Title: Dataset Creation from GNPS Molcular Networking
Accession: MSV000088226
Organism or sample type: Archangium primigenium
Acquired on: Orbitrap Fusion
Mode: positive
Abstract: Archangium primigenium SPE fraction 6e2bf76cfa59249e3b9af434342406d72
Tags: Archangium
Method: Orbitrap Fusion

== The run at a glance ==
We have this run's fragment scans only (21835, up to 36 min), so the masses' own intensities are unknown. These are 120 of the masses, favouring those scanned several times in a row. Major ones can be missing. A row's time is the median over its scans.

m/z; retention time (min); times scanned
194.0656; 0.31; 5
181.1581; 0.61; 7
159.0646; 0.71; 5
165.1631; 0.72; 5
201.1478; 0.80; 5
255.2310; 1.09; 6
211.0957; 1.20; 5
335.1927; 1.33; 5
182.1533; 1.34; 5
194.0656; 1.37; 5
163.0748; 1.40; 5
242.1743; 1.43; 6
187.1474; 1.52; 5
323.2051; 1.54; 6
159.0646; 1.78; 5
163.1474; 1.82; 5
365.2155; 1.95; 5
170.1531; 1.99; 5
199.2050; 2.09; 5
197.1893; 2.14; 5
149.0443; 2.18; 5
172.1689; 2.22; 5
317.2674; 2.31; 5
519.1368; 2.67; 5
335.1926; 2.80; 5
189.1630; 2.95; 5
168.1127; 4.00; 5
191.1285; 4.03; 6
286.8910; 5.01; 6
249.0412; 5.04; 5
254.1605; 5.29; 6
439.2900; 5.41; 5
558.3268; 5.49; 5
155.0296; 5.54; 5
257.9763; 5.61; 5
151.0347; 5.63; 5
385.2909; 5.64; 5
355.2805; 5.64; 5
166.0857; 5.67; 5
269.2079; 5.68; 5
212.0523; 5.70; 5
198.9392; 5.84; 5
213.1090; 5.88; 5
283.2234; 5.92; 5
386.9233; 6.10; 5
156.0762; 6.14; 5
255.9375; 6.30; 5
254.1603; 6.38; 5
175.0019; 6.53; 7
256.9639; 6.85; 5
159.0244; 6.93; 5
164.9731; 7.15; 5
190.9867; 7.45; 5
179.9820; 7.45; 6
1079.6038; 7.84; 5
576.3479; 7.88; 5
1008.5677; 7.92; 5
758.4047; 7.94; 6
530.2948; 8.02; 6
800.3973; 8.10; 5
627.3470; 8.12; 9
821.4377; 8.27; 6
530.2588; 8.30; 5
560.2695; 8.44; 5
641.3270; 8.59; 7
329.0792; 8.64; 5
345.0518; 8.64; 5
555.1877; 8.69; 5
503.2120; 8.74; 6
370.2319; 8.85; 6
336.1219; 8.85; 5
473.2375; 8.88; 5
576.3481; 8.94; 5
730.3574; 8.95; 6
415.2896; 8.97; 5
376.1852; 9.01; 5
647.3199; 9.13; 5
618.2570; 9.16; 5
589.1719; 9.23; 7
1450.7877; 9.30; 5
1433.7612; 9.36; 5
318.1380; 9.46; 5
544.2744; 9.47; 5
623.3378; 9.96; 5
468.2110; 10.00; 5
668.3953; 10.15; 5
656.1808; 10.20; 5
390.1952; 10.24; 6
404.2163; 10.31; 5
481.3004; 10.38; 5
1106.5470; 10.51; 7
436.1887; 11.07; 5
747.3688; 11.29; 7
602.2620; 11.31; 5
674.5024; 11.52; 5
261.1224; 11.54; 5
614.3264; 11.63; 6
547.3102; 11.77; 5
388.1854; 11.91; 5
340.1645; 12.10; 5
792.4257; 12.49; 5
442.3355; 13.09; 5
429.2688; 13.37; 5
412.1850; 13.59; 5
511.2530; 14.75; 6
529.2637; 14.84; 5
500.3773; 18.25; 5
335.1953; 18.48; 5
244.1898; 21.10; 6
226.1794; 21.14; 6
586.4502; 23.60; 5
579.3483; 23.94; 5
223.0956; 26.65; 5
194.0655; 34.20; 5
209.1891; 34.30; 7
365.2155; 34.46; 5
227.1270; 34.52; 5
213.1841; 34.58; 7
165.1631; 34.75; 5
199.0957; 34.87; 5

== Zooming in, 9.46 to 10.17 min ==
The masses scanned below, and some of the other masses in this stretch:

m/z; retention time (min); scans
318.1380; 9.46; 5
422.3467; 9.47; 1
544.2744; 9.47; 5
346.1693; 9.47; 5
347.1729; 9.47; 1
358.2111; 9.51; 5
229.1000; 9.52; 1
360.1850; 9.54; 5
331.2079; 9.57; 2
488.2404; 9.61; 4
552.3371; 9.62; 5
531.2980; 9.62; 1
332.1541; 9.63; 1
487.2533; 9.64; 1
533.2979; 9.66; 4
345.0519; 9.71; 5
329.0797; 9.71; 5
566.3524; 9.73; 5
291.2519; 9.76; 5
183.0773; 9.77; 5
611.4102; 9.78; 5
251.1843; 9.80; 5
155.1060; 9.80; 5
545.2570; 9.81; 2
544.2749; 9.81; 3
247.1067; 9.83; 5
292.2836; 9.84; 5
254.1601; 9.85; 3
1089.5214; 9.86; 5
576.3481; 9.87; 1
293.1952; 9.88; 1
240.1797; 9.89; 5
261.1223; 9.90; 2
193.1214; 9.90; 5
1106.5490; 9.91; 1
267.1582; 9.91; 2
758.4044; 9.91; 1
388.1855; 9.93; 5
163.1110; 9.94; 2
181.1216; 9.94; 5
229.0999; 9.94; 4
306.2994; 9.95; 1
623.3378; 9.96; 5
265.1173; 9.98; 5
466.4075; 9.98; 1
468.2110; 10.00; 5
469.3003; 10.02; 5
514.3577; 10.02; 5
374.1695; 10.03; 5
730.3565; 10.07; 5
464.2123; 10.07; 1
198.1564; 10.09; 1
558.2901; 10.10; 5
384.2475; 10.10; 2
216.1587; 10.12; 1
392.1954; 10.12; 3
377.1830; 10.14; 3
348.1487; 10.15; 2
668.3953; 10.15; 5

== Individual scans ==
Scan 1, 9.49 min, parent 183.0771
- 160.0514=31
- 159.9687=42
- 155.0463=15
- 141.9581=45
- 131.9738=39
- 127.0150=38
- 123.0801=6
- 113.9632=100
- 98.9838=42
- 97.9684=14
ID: Best ion formula, uncertain: C6H16O4P+. Some main peaks are unassigned, so the spectrum may be mixed.

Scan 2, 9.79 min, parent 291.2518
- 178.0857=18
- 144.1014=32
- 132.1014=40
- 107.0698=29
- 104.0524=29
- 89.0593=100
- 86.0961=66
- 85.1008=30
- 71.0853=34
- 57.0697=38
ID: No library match. No formula scored well. Small ions: 107.0698 C4H11O3+, 89.0593 C4H9O2+, 86.0961 C5H12N+, 85.1008 C6H13+, 71.0853 C5H11+, 57.0697 C4H9+. Possible markers: 89.0593 (polyethylene glycol unit), 86.0961 (leucine or isoleucine immonium).

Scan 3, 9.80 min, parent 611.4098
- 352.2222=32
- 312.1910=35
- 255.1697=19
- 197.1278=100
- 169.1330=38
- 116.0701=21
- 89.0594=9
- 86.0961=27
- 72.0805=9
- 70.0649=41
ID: C30H55N6O7+; most likely C30H51N5O7 as [M+NH4]+. No structure assigned. Confidence 0.86. Likely class: Polypeptides.
Fragment ions: m/z 352.2222 C18H30N3O4+; m/z 312.1910 C15H26N3O4+; m/z 255.1697 C13H23N2O3+; m/z 197.1278 C10H17N2O2+; m/z 169.1330 C9H17N2O+; m/z 116.0701 C5H10NO2+; m/z 86.0961 C5H12N+; m/z 72.0805 C4H10N+; m/z 70.0649 C4H8N+

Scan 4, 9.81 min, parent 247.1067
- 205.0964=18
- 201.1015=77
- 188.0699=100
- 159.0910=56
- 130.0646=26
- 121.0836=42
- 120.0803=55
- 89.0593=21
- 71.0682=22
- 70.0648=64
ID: Tentatively N-Acetyltryptophan, CC(=O)NC(Cc1c[nH]c2ccccc12)C(=O)O or a related isomer (C13H14N2O3, [M+H]+). Confidence 0.63.
Fragment ions: m/z 205.0964 C11H13N2O2+ (C2H2O lost); m/z 201.1015 C12H13N2O+ (CH2O2 lost); m/z 188.0699 C11H10NO2+ (C2H5NO lost); m/z 159.0910 C10H11N2+ (C3H4O3 lost); m/z 130.0646 C9H8N+; m/z 120.0803 C8H10N+; m/z 70.0648 C4H8N+
Chance of each structure for C13H14N2O3 [M+H]+: N-Acetyltryptophan, CC(=O)NC(Cc1c[nH]c2ccccc12)C(=O)O: 10%; something else: 90%

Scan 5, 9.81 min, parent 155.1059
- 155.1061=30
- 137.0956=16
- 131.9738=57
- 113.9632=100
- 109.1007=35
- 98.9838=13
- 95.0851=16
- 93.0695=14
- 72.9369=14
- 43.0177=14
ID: C9H15O2+; most likely C9H14O2 as [M+H]+. No structure assigned. Some main peaks are unassigned, so the spectrum may be mixed.

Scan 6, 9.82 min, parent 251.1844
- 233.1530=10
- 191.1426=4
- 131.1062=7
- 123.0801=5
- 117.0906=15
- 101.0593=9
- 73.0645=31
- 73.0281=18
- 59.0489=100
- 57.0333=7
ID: C12H27O5+; most likely C12H26O5 as [M+H]+. No structure assigned. Confidence 1.00. Likely class: Organooxygen compounds.
Fragment ions: m/z 131.1062 C7H15O2+; m/z 123.0801 C8H11O+; m/z 117.0906 C6H13O2+; m/z 101.0593 C5H9O2+; m/z 73.0645 C4H9O+; m/z 73.0281 C3H5O2+; m/z 59.0489 C3H7O+; m/z 57.0333 C3H5O+

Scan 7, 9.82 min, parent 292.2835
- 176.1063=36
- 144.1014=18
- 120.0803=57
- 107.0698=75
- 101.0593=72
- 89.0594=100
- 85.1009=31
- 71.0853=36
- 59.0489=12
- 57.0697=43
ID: C16H38NO3+; most likely C16H34O3 as [M+NH4]+. No structure assigned. Confidence 0.95. Likely class: Organooxygen compounds.
Fragment ions: m/z 107.0698 C4H11O3+; m/z 101.0593 C5H9O2+; m/z 85.1009 C6H13+; m/z 71.0853 C5H11+; m/z 59.0489 C3H7O+; m/z 57.0697 C4H9+
Chance of each structure for C16H34O3 [M+NH4]+: 2-(2-dodecoxyethoxy)ethanol, CCCCCCCCCCCCOCCOCCO: 10%; something else: 90%

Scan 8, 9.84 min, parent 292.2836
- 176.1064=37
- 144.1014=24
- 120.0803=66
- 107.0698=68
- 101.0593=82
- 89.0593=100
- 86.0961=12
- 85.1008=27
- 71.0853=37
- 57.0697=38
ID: C16H38NO3+; most likely C16H34O3 as [M+NH4]+. No structure assigned. Confidence 0.94. Likely class: Organooxygen compounds.
Fragment ions: m/z 107.0698 C4H11O3+; m/z 101.0593 C5H9O2+; m/z 85.1008 C6H13+; m/z 71.0853 C5H11+; m/z 57.0697 C4H9+
Chance of each structure for C16H34O3 [M+NH4]+: 2-(2-dodecoxyethoxy)ethanol, CCCCCCCCCCCCOCCOCCO: 10%; something else: 90%

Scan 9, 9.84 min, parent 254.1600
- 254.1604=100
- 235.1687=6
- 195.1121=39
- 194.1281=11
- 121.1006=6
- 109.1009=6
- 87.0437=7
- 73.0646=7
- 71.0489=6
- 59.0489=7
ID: Level 4: C11H20N5O2+.
Fragment ions: m/z 254.1604 C11H20N5O2+ precursor; m/z 195.1121 C10H15N2O2+ (CH5N3 lost); m/z 194.1281 C10H16N3O+ (CH4N2O lost); m/z 109.1009 C8H13+; m/z 87.0437 C4H7O2+; m/z 73.0646 C4H9O+; m/z 71.0489 C4H7O+; m/z 59.0489 C3H7O+

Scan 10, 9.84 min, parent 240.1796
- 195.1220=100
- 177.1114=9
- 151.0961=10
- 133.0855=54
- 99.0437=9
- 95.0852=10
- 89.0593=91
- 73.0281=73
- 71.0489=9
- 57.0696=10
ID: C10H26NO5+; most likely C10H22O5 as [M+NH4]+. No structure assigned. Confidence 0.97.
Fragment ions: m/z 195.1220 C8H19O5+ (C2H7N lost); m/z 177.1114 C8H17O4+; m/z 151.0961 C6H15O4+ (C4H11NO lost); m/z 99.0437 C5H7O2+; m/z 95.0852 C7H11+; m/z 89.0593 C4H9O2+; m/z 73.0281 C3H5O2+; m/z 71.0489 C4H7O+; m/z 57.0696 C4H9+

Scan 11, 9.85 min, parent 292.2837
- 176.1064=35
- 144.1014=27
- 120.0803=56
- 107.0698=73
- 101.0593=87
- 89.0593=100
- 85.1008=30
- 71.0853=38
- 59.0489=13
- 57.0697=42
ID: C16H38NO3+; most likely C16H34O3 as [M+NH4]+. No structure assigned. Confidence 0.95. Likely class: Organooxygen compounds.
Fragment ions: m/z 107.0698 C4H11O3+; m/z 101.0593 C5H9O2+; m/z 85.1008 C6H13+; m/z 71.0853 C5H11+; m/z 59.0489 C3H7O+; m/z 57.0697 C4H9+
Chance of each structure for C16H34O3 [M+NH4]+: 2-(2-dodecoxyethoxy)ethanol, CCCCCCCCCCCCOCCOCCO: 10%; something else: 90%

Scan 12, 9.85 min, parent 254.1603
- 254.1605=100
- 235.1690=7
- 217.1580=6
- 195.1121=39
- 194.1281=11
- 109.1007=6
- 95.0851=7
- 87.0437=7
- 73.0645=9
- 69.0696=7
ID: Formula only (level 4): ion C11H20N5O2+; adduct uncertain.
Fragment ions: m/z 254.1605 C11H20N5O2+ precursor; m/z 195.1121 C10H15N2O2+ (CH5N3 lost); m/z 194.1281 C10H16N3O+ (CH4N2O lost); m/z 109.1007 C8H13+; m/z 95.0851 C7H11+; m/z 87.0437 C4H7O2+; m/z 73.0645 C4H9O+; m/z 69.0696 C5H9+

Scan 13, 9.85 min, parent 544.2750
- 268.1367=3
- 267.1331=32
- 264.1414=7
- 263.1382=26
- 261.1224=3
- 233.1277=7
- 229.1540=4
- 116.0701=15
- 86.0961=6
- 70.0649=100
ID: The ion is C27H38N5O7+. Confidence 0.94.
Fragment ions: m/z 267.1331 C13H19N2O4+; m/z 263.1382 C14H19N2O3+; m/z 233.1277 C13H17N2O2+; m/z 116.0701 C5H10NO2+; m/z 86.0961 C5H12N+; m/z 70.0649 C4H8N+

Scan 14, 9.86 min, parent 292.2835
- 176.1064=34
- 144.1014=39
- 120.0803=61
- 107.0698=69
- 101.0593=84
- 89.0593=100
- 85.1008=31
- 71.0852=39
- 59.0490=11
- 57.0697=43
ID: C16H38NO3+; most likely C16H34O3 as [M+NH4]+. No structure assigned. Confidence 0.94. Likely class: Organooxygen compounds.
Fragment ions: m/z 107.0698 C4H11O3+; m/z 101.0593 C5H9O2+; m/z 85.1008 C6H13+; m/z 71.0852 C5H11+; m/z 59.0490 C3H7O+; m/z 57.0697 C4H9+
Chance of each structure for C16H34O3 [M+NH4]+: 2-(2-dodecoxyethoxy)ethanol, CCCCCCCCCCCCOCCOCCO: 10%; something else: 90%

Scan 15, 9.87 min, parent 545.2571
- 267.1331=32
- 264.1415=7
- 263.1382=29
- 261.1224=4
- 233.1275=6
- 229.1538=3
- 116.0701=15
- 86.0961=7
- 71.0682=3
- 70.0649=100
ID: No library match. No formula scored well. Small ions: 116.0701 C5H10NO2+, 86.0961 C5H12N+, 70.0649 C4H8N+. Possible markers: 70.0649 (proline immonium).

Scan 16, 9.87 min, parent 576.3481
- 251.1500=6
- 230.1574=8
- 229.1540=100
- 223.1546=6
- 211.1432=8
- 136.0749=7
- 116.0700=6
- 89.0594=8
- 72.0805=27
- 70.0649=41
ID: Best ion formula, uncertain: C28H46N7O6+. Confidence 0.57.
Fragment ions: m/z 251.1500 C12H19N4O2+; m/z 229.1540 C11H21N2O3+; m/z 223.1546 C11H19N4O+; m/z 211.1432 C11H19N2O2+; m/z 136.0749 C8H10NO+; m/z 116.0700 C5H10NO2+; m/z 72.0805 C4H10N+; m/z 70.0649 C4H8N+

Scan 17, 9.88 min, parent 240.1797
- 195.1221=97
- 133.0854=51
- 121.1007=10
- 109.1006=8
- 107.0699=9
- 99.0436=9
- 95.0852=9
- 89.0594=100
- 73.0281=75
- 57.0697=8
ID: C10H26NO5+; most likely C10H22O5 as [M+NH4]+. No structure assigned. Confidence 0.97.
Fragment ions: m/z 195.1221 C8H19O5+ (C2H7N lost); m/z 121.1007 C9H13+; m/z 109.1006 C8H13+; m/z 107.0699 C4H11O3+; m/z 99.0436 C5H7O2+; m/z 95.0852 C7H11+; m/z 89.0594 C4H9O2+; m/z 73.0281 C3H5O2+; m/z 57.0697 C4H9+

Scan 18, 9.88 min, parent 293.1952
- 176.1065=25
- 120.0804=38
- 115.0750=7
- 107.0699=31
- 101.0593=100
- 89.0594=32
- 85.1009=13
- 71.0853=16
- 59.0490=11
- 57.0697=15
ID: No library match. No formula scored well. Small ions: 120.0804 C8H10N+, 115.0750 C6H11O2+, 107.0699 C4H11O3+, 101.0593 C5H9O2+, 89.0594 C4H9O2+, 85.1009 C6H13+, 71.0853 C5H11+, 59.0490 C3H7O+, 57.0697 C4H9+. Possible markers: 120.0804 (phenylalanine immonium), 89.0594 (polyethylene glycol unit).

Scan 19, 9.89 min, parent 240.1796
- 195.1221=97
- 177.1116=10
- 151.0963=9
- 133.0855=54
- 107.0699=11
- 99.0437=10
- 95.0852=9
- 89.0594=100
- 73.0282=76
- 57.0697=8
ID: C10H26NO5+; most likely C10H22O5 as [M+NH4]+. No structure assigned. Confidence 0.97.
Fragment ions: m/z 195.1221 C8H19O5+ (C2H7N lost); m/z 177.1116 C8H17O4+; m/z 151.0963 C6H15O4+ (C4H11NO lost); m/z 107.0699 C4H11O3+; m/z 99.0437 C5H7O2+; m/z 95.0852 C7H11+; m/z 89.0594 C4H9O2+; m/z 73.0282 C3H5O2+; m/z 57.0697 C4H9+

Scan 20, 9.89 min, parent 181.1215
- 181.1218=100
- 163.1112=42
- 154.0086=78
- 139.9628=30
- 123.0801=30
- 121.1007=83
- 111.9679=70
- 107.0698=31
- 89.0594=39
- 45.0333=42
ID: C11H17O2+; most likely C11H16O2 as [M+H]+. No structure assigned.

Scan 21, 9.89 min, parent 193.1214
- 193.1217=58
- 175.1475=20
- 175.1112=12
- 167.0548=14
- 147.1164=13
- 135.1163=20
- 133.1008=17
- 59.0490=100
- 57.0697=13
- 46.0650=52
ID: The ion is C12H17O2+. May be an in-source fragment. Confidence 1.00.
Fragment ions: m/z 193.1217 C12H17O2+ precursor; m/z 175.1112 C12H15O+ (H2O lost); m/z 147.1164 C11H15+ (CH2O2 lost); m/z 135.1163 C10H15+ (C2H2O2 lost); m/z 133.1008 C10H13+ (C2H4O2 lost); m/z 59.0490 C3H7O+; m/z 57.0697 C4H9+

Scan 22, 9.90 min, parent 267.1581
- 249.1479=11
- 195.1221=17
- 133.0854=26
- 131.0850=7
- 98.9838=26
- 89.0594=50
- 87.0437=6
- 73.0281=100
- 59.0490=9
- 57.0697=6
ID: The ion is C15H23O4+. Confidence 1.00.
Fragment ions: m/z 249.1479 C15H21O3+ (H2O lost); m/z 131.0850 C10H11+; m/z 87.0437 C4H7O2+; m/z 73.0281 C3H5O2+; m/z 59.0490 C3H7O+; m/z 57.0697 C4H9+

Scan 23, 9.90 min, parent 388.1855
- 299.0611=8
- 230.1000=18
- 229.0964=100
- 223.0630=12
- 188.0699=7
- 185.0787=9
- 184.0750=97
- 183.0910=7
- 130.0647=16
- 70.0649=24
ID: C20H26N3O5+ fits the precursor's mass; [M+H]+ of C20H25N3O5. Structure not assigned.
Fragment ions: m/z 229.0964 C13H13N2O2+; m/z 188.0699 C11H10NO2+; m/z 184.0750 C12H10NO+; m/z 183.0910 C12H11N2+; m/z 130.0647 C9H8N+; m/z 70.0649 C4H8N+

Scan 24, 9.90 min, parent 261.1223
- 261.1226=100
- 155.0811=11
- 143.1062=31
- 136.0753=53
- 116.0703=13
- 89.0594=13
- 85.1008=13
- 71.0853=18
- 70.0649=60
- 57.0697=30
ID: [M+H]+ of C14H16N2O3: cyclo(tyrosyl-prolyl), O=C1NC(Cc2ccc(O)cc2)C(=O)N2CCCC12, or an isomer much like it. Confidence 0.90.
Fragment ions: m/z 261.1226 C14H17N2O3+ precursor; m/z 155.0811 C7H11N2O2+; m/z 136.0753 C8H10NO+; m/z 116.0703 C5H10NO2+; m/z 85.1008 C6H13+; m/z 71.0853 C5H11+; m/z 70.0649 C4H8N+; m/z 57.0697 C4H9+

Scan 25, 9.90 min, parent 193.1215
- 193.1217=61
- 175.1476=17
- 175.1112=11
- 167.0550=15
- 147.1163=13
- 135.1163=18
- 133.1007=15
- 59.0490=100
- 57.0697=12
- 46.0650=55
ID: The ion is C12H17O2+. May be an in-source fragment. Confidence 1.00.
Fragment ions: m/z 193.1217 C12H17O2+ precursor; m/z 175.1112 C12H15O+ (H2O lost); m/z 147.1163 C11H15+ (CH2O2 lost); m/z 135.1163 C10H15+ (C2H2O2 lost); m/z 133.1007 C10H13+ (C2H4O2 lost); m/z 59.0490 C3H7O+; m/z 57.0697 C4H9+

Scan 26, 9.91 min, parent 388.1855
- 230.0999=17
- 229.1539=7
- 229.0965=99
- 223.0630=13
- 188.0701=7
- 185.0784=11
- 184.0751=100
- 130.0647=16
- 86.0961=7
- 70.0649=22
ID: Formula only (level 4): C20H25N3O5, [M+H]+.
Fragment ions: m/z 229.1539 C11H21N2O3+; m/z 229.0965 C13H13N2O2+; m/z 188.0701 C11H10NO2+; m/z 184.0751 C12H10NO+; m/z 130.0647 C9H8N+; m/z 86.0961 C5H12N+; m/z 70.0649 C4H8N+

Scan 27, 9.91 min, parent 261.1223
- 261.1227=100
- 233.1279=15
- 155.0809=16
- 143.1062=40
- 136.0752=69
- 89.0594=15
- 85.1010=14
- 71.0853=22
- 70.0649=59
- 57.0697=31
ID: [M+H]+ of C14H16N2O3: cyclo(tyrosyl-prolyl), O=C1NC(Cc2ccc(O)cc2)C(=O)N2CCCC12, or an isomer much like it. Confidence 0.90.
Fragment ions: m/z 261.1227 C14H17N2O3+ precursor; m/z 233.1279 C13H17N2O2+ (CO lost); m/z 155.0809 C7H11N2O2+; m/z 136.0752 C8H10NO+; m/z 85.1010 C6H13+; m/z 71.0853 C5H11+; m/z 70.0649 C4H8N+; m/z 57.0697 C4H9+

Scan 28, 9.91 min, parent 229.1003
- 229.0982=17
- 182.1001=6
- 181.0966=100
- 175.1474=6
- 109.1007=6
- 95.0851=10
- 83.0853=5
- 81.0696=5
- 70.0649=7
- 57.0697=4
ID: C10H17N2O2S+; most likely C10H16N2O2S as [M+H]+. No structure assigned. Confidence 0.96.
Fragment ions: m/z 229.0982 C10H17N2O2S+ precursor; m/z 181.0966 C9H13N2O2+ (CH4S lost); m/z 109.1007 C8H13+; m/z 95.0851 C7H11+; m/z 83.0853 C6H11+; m/z 81.0696 C6H9+; m/z 70.0649 C4H8N+

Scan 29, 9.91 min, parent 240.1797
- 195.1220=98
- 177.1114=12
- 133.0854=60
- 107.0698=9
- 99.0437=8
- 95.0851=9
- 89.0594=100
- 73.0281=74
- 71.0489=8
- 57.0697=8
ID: C10H26NO5+; most likely C10H22O5 as [M+NH4]+. No structure assigned. Confidence 0.97.
Fragment ions: m/z 195.1220 C8H19O5+ (C2H7N lost); m/z 177.1114 C8H17O4+; m/z 107.0698 C4H11O3+; m/z 99.0437 C5H7O2+; m/z 95.0851 C7H11+; m/z 89.0594 C4H9O2+; m/z 73.0281 C3H5O2+; m/z 71.0489 C4H7O+; m/z 57.0697 C4H9+

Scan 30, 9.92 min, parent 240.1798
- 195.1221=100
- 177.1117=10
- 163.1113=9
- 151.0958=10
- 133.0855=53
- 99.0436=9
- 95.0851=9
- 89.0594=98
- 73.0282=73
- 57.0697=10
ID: C10H26NO5+; most likely C10H22O5 as [M+NH4]+. No structure assigned. Confidence 0.97.
Fragment ions: m/z 195.1221 C8H19O5+ (C2H7N lost); m/z 177.1117 C8H17O4+; m/z 151.0958 C6H15O4+ (C4H11NO lost); m/z 99.0436 C5H7O2+; m/z 95.0851 C7H11+; m/z 89.0594 C4H9O2+; m/z 73.0282 C3H5O2+; m/z 57.0697 C4H9+

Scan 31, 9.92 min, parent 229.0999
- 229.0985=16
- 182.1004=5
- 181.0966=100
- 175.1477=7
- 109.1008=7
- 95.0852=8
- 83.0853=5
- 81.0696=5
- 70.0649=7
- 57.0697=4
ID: C10H17N2O2S+; most likely C10H16N2O2S as [M+H]+. No structure assigned. Confidence 0.96.
Fragment ions: m/z 229.0985 C10H17N2O2S+ precursor; m/z 181.0966 C9H13N2O2+ (CH4S lost); m/z 109.1008 C8H13+; m/z 95.0852 C7H11+; m/z 83.0853 C6H11+; m/z 81.0696 C6H9+; m/z 70.0649 C4H8N+

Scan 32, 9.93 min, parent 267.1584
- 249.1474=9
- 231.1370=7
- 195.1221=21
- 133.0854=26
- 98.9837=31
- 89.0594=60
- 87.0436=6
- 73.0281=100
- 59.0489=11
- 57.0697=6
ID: C15H23O4+; most likely C15H22O4 as [M+H]+. No structure assigned. Confidence 0.95.
Fragment ions: m/z 249.1474 C15H21O3+ (H2O lost); m/z 231.1370 C15H19O2+ (2 H2O lost); m/z 87.0436 C4H7O2+; m/z 73.0281 C3H5O2+; m/z 59.0489 C3H7O+; m/z 57.0697 C4H9+

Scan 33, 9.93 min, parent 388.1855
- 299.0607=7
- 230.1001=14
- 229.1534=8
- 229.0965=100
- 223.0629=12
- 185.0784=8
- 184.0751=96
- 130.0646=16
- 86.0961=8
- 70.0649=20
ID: Ion C20H26N3O5+; neutral C20H25N3O5, RDBE 10; structure open.
Fragment ions: m/z 229.1534 C11H21N2O3+; m/z 229.0965 C13H13N2O2+; m/z 223.0629 C14H9NO2+•; m/z 184.0751 C12H10NO+; m/z 130.0646 C9H8N+; m/z 86.0961 C5H12N+; m/z 70.0649 C4H8N+

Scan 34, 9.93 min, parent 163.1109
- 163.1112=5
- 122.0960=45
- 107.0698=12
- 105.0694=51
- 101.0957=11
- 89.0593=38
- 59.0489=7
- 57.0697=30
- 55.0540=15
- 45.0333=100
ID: The ion is C11H15O+. Confidence 0.99.
Fragment ions: m/z 163.1112 C11H15O+ precursor; m/z 105.0694 C8H9+ (C3H6O lost); m/z 59.0489 C3H7O+; m/z 57.0697 C4H9+; m/z 55.0540 C4H7+; m/z 45.0333 C2H5O+

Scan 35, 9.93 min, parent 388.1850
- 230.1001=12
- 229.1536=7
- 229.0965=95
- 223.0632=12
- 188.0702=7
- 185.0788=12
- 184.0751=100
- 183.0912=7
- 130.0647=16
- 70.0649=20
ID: Ion C20H26N3O5+; neutral C20H25N3O5, RDBE 10; structure open.
Fragment ions: m/z 229.1536 C11H21N2O3+; m/z 229.0965 C13H13N2O2+; m/z 188.0702 C11H10NO2+; m/z 184.0751 C12H10NO+; m/z 183.0912 C12H11N2+; m/z 130.0647 C9H8N+; m/z 70.0649 C4H8N+

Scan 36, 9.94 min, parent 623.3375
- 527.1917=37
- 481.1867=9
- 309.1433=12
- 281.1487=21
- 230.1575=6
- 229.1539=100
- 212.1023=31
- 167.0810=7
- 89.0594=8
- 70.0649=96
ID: Best ion formula, uncertain: C29H47N6O9+. This scan alone may not settle the call. Confidence 0.79.
Fragment ions: m/z 309.1433 C15H21N2O5+; m/z 281.1487 C14H21N2O4+; m/z 229.1539 C11H21N2O3+; m/z 212.1023 C9H14N3O3+; m/z 167.0810 C8H11N2O2+; m/z 89.0594 C4H9O2+; m/z 70.0649 C4H8N+

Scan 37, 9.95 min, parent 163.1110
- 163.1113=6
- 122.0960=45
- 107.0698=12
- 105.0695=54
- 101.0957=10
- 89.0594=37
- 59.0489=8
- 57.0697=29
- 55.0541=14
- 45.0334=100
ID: The ion is C11H15O+. Confidence 0.99.
Fragment ions: m/z 163.1113 C11H15O+ precursor; m/z 105.0695 C8H9+ (C3H6O lost); m/z 59.0489 C3H7O+; m/z 57.0697 C4H9+; m/z 55.0541 C4H7+; m/z 45.0334 C2H5O+

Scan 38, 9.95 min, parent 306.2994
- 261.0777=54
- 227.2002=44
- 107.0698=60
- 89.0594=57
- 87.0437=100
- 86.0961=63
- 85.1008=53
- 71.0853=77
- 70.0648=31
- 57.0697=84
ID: The ion is C17H40NO3+. Confidence 0.98.
Fragment ions: m/z 107.0698 C4H11O3+; m/z 87.0437 C4H7O2+; m/z 85.1008 C6H13+; m/z 71.0853 C5H11+; m/z 57.0697 C4H9+

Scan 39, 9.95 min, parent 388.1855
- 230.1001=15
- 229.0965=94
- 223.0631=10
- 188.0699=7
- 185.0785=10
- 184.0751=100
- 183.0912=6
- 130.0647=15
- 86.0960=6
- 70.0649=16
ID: Best formula C20H25N3O5 as [M+H]+; not identified further.
Fragment ions: m/z 229.0965 C13H13N2O2+; m/z 188.0699 C11H10NO2+; m/z 184.0751 C12H10NO+; m/z 183.0912 C12H11N2+; m/z 130.0647 C9H8N+; m/z 86.0960 C5H12N+; m/z 70.0649 C4H8N+

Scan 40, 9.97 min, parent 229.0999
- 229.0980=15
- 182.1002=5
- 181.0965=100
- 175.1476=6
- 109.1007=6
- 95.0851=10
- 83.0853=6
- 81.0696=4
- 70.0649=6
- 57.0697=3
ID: C10H17N2O2S+; most likely C10H16N2O2S as [M+H]+. No structure assigned. Confidence 0.96.
Fragment ions: m/z 229.0980 C10H17N2O2S+ precursor; m/z 181.0965 C9H13N2O2+ (CH4S lost); m/z 109.1007 C8H13+; m/z 95.0851 C7H11+; m/z 83.0853 C6H11+; m/z 81.0696 C6H9+; m/z 70.0649 C4H8N+

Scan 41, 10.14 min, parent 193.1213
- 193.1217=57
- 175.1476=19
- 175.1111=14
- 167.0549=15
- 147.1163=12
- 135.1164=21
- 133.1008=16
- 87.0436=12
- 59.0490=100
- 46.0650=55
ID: C12H17O2+; most likely C12H16O2 as [M+H]+. No structure assigned. Confidence 0.87.
Fragment ions: m/z 193.1217 C12H17O2+ precursor; m/z 175.1111 C12H15O+ (H2O lost); m/z 147.1163 C11H15+ (CH2O2 lost); m/z 135.1164 C10H15+ (C2H2O2 lost); m/z 133.1008 C10H13+ (C2H4O2 lost); m/z 87.0436 C4H7O2+; m/z 59.0490 C3H7O+

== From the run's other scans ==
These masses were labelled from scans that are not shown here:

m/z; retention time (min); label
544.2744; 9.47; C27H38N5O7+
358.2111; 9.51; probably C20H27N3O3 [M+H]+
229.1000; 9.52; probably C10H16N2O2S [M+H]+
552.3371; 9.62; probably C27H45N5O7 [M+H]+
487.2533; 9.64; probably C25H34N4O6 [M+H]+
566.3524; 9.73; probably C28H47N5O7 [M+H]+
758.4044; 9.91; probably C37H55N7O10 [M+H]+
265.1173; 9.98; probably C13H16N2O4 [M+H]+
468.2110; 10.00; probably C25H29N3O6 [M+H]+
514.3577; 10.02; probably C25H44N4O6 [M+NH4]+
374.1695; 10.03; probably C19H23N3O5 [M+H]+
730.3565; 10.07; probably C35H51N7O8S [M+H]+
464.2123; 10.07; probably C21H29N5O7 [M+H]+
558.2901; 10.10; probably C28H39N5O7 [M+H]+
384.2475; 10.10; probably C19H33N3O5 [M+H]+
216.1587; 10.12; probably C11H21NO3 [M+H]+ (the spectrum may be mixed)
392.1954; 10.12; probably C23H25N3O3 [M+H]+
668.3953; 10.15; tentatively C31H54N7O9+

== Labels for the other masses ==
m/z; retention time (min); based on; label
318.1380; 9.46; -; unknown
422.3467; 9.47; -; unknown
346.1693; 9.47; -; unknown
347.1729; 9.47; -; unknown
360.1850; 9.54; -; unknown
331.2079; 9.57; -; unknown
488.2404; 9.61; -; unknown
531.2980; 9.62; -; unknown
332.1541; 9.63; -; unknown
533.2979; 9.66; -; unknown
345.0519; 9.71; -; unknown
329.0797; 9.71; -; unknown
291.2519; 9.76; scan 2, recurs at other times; unknown (perhaps background, or a peak's tail)
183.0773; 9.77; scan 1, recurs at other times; tentatively C6H16O4P+ (the spectrum may be mixed) (perhaps background, or a peak's tail)
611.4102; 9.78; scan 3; probably C30H51N5O7 [M+NH4]+
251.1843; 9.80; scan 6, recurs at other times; probably C12H26O5 [M+H]+ (perhaps background, or a peak's tail)
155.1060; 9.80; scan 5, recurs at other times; probably C9H14O2 [M+H]+ (the spectrum may be mixed) (perhaps background, or a peak's tail)
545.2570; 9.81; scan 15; unknown
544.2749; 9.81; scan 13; C27H38N5O7+
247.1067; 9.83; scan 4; tentatively N-Acetyltryptophan or an isomer, C13H14N2O3 [M+H]+
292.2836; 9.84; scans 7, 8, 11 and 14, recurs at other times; probably C16H34O3 [M+NH4]+ (perhaps background, or a peak's tail)
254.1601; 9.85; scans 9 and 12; C11H20N5O2+
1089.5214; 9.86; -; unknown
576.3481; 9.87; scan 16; tentatively C28H46N7O6+
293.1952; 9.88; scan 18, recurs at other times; unknown (perhaps background, or a peak's tail)
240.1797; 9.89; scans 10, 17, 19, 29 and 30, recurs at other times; probably C10H22O5 [M+NH4]+ (perhaps background, or a peak's tail)
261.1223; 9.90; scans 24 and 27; cyclo(tyrosyl-prolyl) or an isomer, C14H16N2O3 [M+H]+
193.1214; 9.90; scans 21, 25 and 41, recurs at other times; probably C12H16O2 [M+H]+ (perhaps background, or a peak's tail)
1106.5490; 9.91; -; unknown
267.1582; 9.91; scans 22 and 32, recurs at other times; probably C15H22O4 [M+H]+ (perhaps background, or a peak's tail)
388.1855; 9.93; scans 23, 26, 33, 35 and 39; probably C20H25N3O5 [M+H]+
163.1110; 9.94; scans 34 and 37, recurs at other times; C11H15O+ (perhaps background, or a peak's tail)
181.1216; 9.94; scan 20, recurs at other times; probably C11H16O2 [M+H]+ (perhaps background, or a peak's tail)
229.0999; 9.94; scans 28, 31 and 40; probably C10H16N2O2S [M+H]+
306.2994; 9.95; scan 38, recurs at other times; C17H40NO3+ (perhaps background, or a peak's tail)
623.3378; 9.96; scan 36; tentatively C29H47N6O9+
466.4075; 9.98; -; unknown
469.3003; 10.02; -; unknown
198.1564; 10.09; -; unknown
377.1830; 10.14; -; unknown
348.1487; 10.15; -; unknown